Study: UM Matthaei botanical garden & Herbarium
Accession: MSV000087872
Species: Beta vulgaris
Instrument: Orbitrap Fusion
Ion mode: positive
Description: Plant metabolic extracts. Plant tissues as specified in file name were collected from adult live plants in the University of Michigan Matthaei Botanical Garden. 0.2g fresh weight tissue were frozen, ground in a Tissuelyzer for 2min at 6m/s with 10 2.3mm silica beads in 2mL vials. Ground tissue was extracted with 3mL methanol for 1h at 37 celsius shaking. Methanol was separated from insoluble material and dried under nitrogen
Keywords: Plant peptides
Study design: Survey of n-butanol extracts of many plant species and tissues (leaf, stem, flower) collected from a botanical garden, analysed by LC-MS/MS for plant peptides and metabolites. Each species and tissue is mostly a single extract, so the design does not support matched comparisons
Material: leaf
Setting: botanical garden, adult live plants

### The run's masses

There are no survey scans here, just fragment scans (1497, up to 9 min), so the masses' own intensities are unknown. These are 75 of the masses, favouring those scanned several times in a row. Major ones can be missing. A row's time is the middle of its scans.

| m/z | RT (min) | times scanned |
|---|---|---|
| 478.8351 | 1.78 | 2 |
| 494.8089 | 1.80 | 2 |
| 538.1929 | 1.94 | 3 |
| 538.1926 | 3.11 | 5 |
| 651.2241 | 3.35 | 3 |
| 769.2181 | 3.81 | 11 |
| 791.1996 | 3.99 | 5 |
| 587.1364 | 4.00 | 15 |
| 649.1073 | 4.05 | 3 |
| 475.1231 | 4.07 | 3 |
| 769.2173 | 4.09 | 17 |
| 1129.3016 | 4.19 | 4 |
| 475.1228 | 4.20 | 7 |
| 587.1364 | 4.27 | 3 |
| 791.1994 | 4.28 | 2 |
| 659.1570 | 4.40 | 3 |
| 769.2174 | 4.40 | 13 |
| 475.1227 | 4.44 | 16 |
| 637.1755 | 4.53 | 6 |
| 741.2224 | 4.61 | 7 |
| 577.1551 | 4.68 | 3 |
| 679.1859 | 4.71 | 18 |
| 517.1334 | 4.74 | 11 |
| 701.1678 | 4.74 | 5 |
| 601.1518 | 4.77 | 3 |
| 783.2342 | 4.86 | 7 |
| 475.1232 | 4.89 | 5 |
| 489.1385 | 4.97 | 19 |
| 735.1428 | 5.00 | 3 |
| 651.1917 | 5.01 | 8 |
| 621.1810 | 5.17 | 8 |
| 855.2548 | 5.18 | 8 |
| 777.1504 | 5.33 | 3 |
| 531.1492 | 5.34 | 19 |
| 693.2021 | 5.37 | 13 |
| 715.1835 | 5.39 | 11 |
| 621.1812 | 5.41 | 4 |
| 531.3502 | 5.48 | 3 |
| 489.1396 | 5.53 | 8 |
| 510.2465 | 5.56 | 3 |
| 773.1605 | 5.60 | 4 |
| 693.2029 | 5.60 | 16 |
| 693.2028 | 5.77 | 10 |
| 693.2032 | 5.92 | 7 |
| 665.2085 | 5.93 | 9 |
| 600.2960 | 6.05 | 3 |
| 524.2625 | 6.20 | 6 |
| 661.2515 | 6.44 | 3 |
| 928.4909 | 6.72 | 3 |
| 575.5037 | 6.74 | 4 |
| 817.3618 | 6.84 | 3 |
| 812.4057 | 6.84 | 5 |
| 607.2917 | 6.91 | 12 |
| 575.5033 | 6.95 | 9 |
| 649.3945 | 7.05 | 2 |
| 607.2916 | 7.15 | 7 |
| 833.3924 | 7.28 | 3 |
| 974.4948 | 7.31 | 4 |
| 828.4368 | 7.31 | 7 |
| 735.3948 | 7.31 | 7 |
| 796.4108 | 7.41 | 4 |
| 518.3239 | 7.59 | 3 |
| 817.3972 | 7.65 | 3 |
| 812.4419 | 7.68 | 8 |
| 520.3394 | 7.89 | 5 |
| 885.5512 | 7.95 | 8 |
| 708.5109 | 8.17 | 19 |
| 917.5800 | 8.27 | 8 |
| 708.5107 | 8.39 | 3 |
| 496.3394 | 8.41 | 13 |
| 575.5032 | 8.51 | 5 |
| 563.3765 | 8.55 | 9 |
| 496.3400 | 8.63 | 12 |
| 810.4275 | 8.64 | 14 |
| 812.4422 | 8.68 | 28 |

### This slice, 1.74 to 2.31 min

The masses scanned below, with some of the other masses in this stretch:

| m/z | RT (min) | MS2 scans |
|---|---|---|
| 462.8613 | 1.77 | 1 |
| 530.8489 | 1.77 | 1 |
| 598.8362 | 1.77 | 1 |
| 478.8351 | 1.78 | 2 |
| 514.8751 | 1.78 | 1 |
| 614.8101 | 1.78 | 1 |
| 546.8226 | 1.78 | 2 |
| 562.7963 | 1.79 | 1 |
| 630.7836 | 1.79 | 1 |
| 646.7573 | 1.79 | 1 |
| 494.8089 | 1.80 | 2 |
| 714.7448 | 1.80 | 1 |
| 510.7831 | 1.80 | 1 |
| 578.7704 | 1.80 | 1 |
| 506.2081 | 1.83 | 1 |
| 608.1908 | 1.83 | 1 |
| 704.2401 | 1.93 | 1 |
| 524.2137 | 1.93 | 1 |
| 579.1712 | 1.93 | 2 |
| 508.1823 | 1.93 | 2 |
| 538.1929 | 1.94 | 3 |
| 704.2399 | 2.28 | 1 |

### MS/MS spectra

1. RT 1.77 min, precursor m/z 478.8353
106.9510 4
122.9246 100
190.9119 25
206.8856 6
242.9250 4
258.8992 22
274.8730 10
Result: Reads as inorganic or metal-containing ion. Confidence 0.80.

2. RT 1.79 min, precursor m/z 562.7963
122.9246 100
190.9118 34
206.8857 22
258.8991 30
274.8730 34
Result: Reads as inorganic or metal-containing ion. Confidence 0.80.

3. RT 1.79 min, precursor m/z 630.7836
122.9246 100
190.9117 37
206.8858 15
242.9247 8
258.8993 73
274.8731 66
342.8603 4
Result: Reads as inorganic or metal-containing ion. Confidence 0.80.

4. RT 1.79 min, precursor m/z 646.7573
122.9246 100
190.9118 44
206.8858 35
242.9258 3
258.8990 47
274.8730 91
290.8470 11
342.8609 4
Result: Reads as inorganic or metal-containing ion. Confidence 0.80.

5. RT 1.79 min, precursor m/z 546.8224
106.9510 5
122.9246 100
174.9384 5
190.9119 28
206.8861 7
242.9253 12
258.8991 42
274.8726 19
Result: Reads as inorganic or metal-containing ion. Confidence 0.80.

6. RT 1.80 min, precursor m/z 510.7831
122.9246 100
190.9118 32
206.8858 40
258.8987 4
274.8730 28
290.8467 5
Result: Reads as inorganic or metal-containing ion. Confidence 0.80.

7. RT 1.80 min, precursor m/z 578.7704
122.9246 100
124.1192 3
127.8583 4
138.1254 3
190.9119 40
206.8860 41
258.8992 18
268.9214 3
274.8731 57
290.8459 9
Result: Reads as inorganic or metal-containing ion. Confidence 0.80.

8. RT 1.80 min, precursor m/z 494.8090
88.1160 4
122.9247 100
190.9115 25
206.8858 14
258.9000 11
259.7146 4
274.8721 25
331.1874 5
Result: Reads as inorganic or metal-containing ion. Confidence 0.80.

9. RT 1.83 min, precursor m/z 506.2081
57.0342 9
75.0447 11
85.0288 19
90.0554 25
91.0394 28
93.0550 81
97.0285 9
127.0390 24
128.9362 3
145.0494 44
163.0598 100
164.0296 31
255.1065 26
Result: Best ion formula, uncertain: C18H36NO15+. Confidence 0.83.
Peaks:
- 255.1065 C9H19O8+
- 163.0598 C6H11O5+
- 145.0494 C6H9O4+
- 127.0390 C6H7O3+
- 97.0285 C5H5O2+
- 93.0550 C3H9O3+
- 91.0394 C3H7O3+
- 85.0288 C4H5O2+
- 75.0447 C3H7O2+
- 57.0342 C3H5O+

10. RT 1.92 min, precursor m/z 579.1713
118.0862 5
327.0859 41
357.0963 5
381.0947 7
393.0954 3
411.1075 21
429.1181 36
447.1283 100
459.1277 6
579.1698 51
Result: Ion C27H31O14+, likely [M+H]+ of C27H30O14; structure open. Confidence 1.00.
Peaks:
- 579.1698 C27H31O14+ precursor
- 459.1277 C23H23O10+
- 447.1283 C22H23O10+
- 429.1181 C22H21O9+
- 411.1075 C22H19O8+
- 357.0963 C19H17O7+
- 327.0859 C18H15O6+

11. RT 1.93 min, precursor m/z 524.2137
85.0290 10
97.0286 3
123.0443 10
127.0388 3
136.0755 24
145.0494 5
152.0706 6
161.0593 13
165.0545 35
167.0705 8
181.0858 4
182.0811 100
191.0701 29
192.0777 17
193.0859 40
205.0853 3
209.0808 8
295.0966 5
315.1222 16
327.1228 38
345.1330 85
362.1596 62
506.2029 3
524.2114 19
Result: Ion C25H34NO11+, likely [M+H]+ of C25H33NO11; structure open. Confidence 0.83.
Peaks:
- 524.2114 C25H34NO11+ precursor
- 362.1596 C19H24NO6+
- 345.1330 C19H21O6+
- 327.1228 C19H19O5+
- 315.1222 C18H19O5+
- 209.0808 C11H13O4+
- 193.0859 C11H13O3+
- 192.0777 C11H12O3+•
- 191.0701 C11H11O3+
- 182.0811 C9H12NO3+
- 181.0858 C10H13O3+
- 167.0705 C9H11O3+
- 165.0545 C9H9O3+
- 161.0593 C10H9O2+
- 152.0706 C8H10NO2+
- 145.0494 C6H9O4+
- 136.0755 C8H10NO+
- 123.0443 C7H7O2+
- 85.0290 C4H5O2+

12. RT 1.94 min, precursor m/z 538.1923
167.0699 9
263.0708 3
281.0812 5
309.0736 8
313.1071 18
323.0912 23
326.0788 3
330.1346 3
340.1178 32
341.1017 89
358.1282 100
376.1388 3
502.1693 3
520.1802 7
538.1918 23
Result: Ion C25H32NO12+, likely [M+H]+ of C25H31NO12; structure open. Confidence 0.98.
Peaks:
- 538.1918 C25H32NO12+ precursor
- 520.1802 C25H30NO11+
- 358.1282 C19H20NO6+
- 341.1017 C19H17O6+
- 340.1178 C19H18NO5+
- 313.1071 C18H17O5+
- 281.0812 C17H13O4+
- 167.0699 C9H11O3+

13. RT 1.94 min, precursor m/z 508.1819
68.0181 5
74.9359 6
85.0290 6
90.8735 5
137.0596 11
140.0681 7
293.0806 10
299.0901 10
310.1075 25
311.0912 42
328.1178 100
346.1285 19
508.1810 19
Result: Ion C24H30NO11+, likely [M+H]+ of C24H29NO11; structure open. Confidence 0.94.
Peaks:
- 508.1810 C24H30NO11+ precursor
- 346.1285 C18H20NO6+
- 328.1178 C18H18NO5+
- 311.0912 C18H15O5+
- 310.1075 C18H16NO4+
- 137.0596 C8H9O2+
- 85.0290 C4H5O2+

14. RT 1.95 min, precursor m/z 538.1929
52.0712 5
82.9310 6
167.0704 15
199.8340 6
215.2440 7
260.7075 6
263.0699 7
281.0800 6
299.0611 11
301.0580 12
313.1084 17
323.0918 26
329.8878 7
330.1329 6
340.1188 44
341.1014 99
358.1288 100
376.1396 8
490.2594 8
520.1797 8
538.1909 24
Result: Ion C25H32NO12+, likely [M+H]+ of C25H31NO12; structure open. Confidence 0.97.
Peaks:
- 538.1909 C25H32NO12+ precursor
- 520.1797 C25H30NO11+
- 376.1396 C19H22NO7+
- 358.1288 C19H20NO6+
- 341.1014 C19H17O6+
- 340.1188 C19H18NO5+
- 330.1329 C18H20NO5+
- 313.1084 C18H17O5+
- 301.0580 C15H11NO6+•
- 299.0611 C9H15O11+
- 281.0800 C17H13O4+
- 263.0699 C17H11O3+
- 167.0704 C9H11O3+

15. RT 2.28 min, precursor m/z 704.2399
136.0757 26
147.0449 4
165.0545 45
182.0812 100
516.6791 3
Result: Tentative formulas, best first: C30H42NO18+, score 0.83. The first would be C30H38O18 as [M+NH4]+. Assuming C30H42NO18+: assigned ions: 182.0812 C9H12NO3+, 165.0545 C9H9O3+.

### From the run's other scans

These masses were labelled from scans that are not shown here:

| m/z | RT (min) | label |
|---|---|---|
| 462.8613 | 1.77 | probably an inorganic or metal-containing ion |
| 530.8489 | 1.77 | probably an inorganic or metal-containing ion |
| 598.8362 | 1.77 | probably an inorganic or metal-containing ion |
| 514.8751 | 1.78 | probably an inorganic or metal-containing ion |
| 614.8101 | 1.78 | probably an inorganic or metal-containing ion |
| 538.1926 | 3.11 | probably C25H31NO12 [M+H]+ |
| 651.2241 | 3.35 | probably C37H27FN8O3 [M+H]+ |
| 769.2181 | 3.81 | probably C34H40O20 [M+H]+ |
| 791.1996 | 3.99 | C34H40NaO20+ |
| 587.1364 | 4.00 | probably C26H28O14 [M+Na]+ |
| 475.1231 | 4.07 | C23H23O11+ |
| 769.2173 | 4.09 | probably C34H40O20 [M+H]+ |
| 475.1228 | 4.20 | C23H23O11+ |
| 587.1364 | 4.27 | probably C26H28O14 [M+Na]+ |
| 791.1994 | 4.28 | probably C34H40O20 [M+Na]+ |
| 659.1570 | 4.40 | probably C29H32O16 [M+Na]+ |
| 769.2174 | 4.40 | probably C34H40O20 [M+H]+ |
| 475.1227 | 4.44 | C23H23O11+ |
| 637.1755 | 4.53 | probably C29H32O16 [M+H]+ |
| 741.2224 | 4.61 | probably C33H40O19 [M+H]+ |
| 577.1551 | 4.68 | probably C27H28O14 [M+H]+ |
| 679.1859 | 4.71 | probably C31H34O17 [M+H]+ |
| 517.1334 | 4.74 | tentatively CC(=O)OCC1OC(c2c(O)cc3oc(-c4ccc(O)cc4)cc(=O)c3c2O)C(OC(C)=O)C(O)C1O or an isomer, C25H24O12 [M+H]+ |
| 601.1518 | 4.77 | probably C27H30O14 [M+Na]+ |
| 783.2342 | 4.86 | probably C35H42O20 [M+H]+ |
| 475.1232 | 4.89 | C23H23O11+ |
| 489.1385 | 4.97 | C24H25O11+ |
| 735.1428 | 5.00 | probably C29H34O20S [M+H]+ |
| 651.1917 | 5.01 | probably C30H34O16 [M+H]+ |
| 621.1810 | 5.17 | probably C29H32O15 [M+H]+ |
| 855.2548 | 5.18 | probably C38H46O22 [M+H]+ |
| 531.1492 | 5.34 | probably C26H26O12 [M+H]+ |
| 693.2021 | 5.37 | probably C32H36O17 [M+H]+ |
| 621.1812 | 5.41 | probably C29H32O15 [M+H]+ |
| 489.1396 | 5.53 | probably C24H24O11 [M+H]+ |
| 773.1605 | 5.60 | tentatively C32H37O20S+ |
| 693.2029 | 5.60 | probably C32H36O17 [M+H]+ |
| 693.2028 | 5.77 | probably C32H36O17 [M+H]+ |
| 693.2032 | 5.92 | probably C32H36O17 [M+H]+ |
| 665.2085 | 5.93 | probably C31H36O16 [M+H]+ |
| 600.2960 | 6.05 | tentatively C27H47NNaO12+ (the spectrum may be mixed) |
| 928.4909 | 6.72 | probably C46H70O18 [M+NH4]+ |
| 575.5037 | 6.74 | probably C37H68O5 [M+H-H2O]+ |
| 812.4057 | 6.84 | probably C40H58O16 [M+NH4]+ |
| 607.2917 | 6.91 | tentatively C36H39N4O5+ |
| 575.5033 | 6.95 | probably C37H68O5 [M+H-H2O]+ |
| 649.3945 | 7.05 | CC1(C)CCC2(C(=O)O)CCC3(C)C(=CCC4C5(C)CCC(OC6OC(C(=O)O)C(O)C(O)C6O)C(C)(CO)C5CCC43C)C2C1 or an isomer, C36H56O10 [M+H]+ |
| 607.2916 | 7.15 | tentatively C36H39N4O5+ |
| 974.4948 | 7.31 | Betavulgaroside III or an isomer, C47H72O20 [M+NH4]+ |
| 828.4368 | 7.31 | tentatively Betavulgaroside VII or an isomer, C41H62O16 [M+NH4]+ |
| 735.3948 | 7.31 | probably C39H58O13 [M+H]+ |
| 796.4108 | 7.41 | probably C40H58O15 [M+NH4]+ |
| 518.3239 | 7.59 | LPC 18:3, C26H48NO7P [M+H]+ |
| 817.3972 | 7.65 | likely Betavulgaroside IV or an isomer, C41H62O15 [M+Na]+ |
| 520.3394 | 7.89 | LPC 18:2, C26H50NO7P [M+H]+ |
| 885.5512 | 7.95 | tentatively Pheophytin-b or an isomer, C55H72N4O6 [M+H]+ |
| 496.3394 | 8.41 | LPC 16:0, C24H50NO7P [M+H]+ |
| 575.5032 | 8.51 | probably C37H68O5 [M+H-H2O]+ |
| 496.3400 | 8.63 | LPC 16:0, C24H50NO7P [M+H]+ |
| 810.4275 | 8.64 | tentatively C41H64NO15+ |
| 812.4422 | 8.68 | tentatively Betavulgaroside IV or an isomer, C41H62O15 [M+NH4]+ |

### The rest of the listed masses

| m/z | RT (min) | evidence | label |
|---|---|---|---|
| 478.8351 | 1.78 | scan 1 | probably an inorganic or metal-containing ion |
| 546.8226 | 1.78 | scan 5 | probably an inorganic or metal-containing ion |
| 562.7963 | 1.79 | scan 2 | probably an inorganic or metal-containing ion |
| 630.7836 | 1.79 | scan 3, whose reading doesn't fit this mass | not assigned |
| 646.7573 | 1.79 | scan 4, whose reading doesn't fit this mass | not assigned |
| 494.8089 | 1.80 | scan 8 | probably an inorganic or metal-containing ion |
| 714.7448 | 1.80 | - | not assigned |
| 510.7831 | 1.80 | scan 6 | probably an inorganic or metal-containing ion |
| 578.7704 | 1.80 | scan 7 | probably an inorganic or metal-containing ion |
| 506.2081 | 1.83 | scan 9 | tentatively C18H36NO15+ |
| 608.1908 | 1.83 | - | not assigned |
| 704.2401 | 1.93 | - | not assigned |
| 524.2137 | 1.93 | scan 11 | probably C25H33NO11 [M+H]+ |
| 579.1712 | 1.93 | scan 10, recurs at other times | probably C27H30O14 [M+H]+ (perhaps background, or a peak's tail) |
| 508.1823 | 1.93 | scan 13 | probably C24H29NO11 [M+H]+ |
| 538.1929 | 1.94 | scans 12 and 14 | probably C25H31NO12 [M+H]+ |
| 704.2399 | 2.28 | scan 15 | not assigned |
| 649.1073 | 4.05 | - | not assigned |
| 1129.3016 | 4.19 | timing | probably [2M+H]+ of the molecule that gives 587.1364 (C26H28O14) |
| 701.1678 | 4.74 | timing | probably [M+Na]+ of the molecule that gives 679.1859 (C31H34O17) |
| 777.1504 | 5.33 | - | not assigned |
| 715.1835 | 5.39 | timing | probably [M+Na]+ of the molecule that gives 693.2021 (C32H36O17) |
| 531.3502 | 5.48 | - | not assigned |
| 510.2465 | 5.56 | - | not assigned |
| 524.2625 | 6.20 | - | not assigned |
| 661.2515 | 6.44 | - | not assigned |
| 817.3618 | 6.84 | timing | probably [M+Na]+ of the molecule that gives 812.4057 (C40H58O16) |
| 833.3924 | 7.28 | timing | probably [M+Na]+ of the molecule that gives 828.4368 (tentatively Betavulgaroside VII or an isomer) |
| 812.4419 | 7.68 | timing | probably [M+NH4]+ of the molecule that gives 817.3972 (likely Betavulgaroside IV or an isomer) |
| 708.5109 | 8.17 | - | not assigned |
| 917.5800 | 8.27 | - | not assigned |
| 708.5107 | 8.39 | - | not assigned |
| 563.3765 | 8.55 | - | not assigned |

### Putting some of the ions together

- At 4.27 min, 2 masses probably come from one molecule, C26H28O14: 587.1364 [M+Na]+ and 1129.3016 [2M+H]+.
- At 4.71 min, 2 masses probably come from one molecule, C31H34O17: 679.1859 [M+H]+ and 701.1678 [M+Na]+.
- At 5.37 min, 2 masses probably come from one molecule, C32H36O17: 693.2021 [M+H]+ and 715.1835 [M+Na]+.
- At 6.84 min, 2 masses probably come from one molecule, C40H58O16: 812.4057 [M+NH4]+ and 817.3618 [M+Na]+.
- At 7.31 min, 2 masses probably come from one molecule, tentatively Betavulgaroside VII or an isomer (C41H62O16): 828.4368 [M+NH4]+ and 833.3924 [M+Na]+.
- At 7.65 min, 2 masses probably come from one molecule, likely Betavulgaroside IV or an isomer (C41H62O15): 817.3972 [M+Na]+ and 812.4419 [M+NH4]+.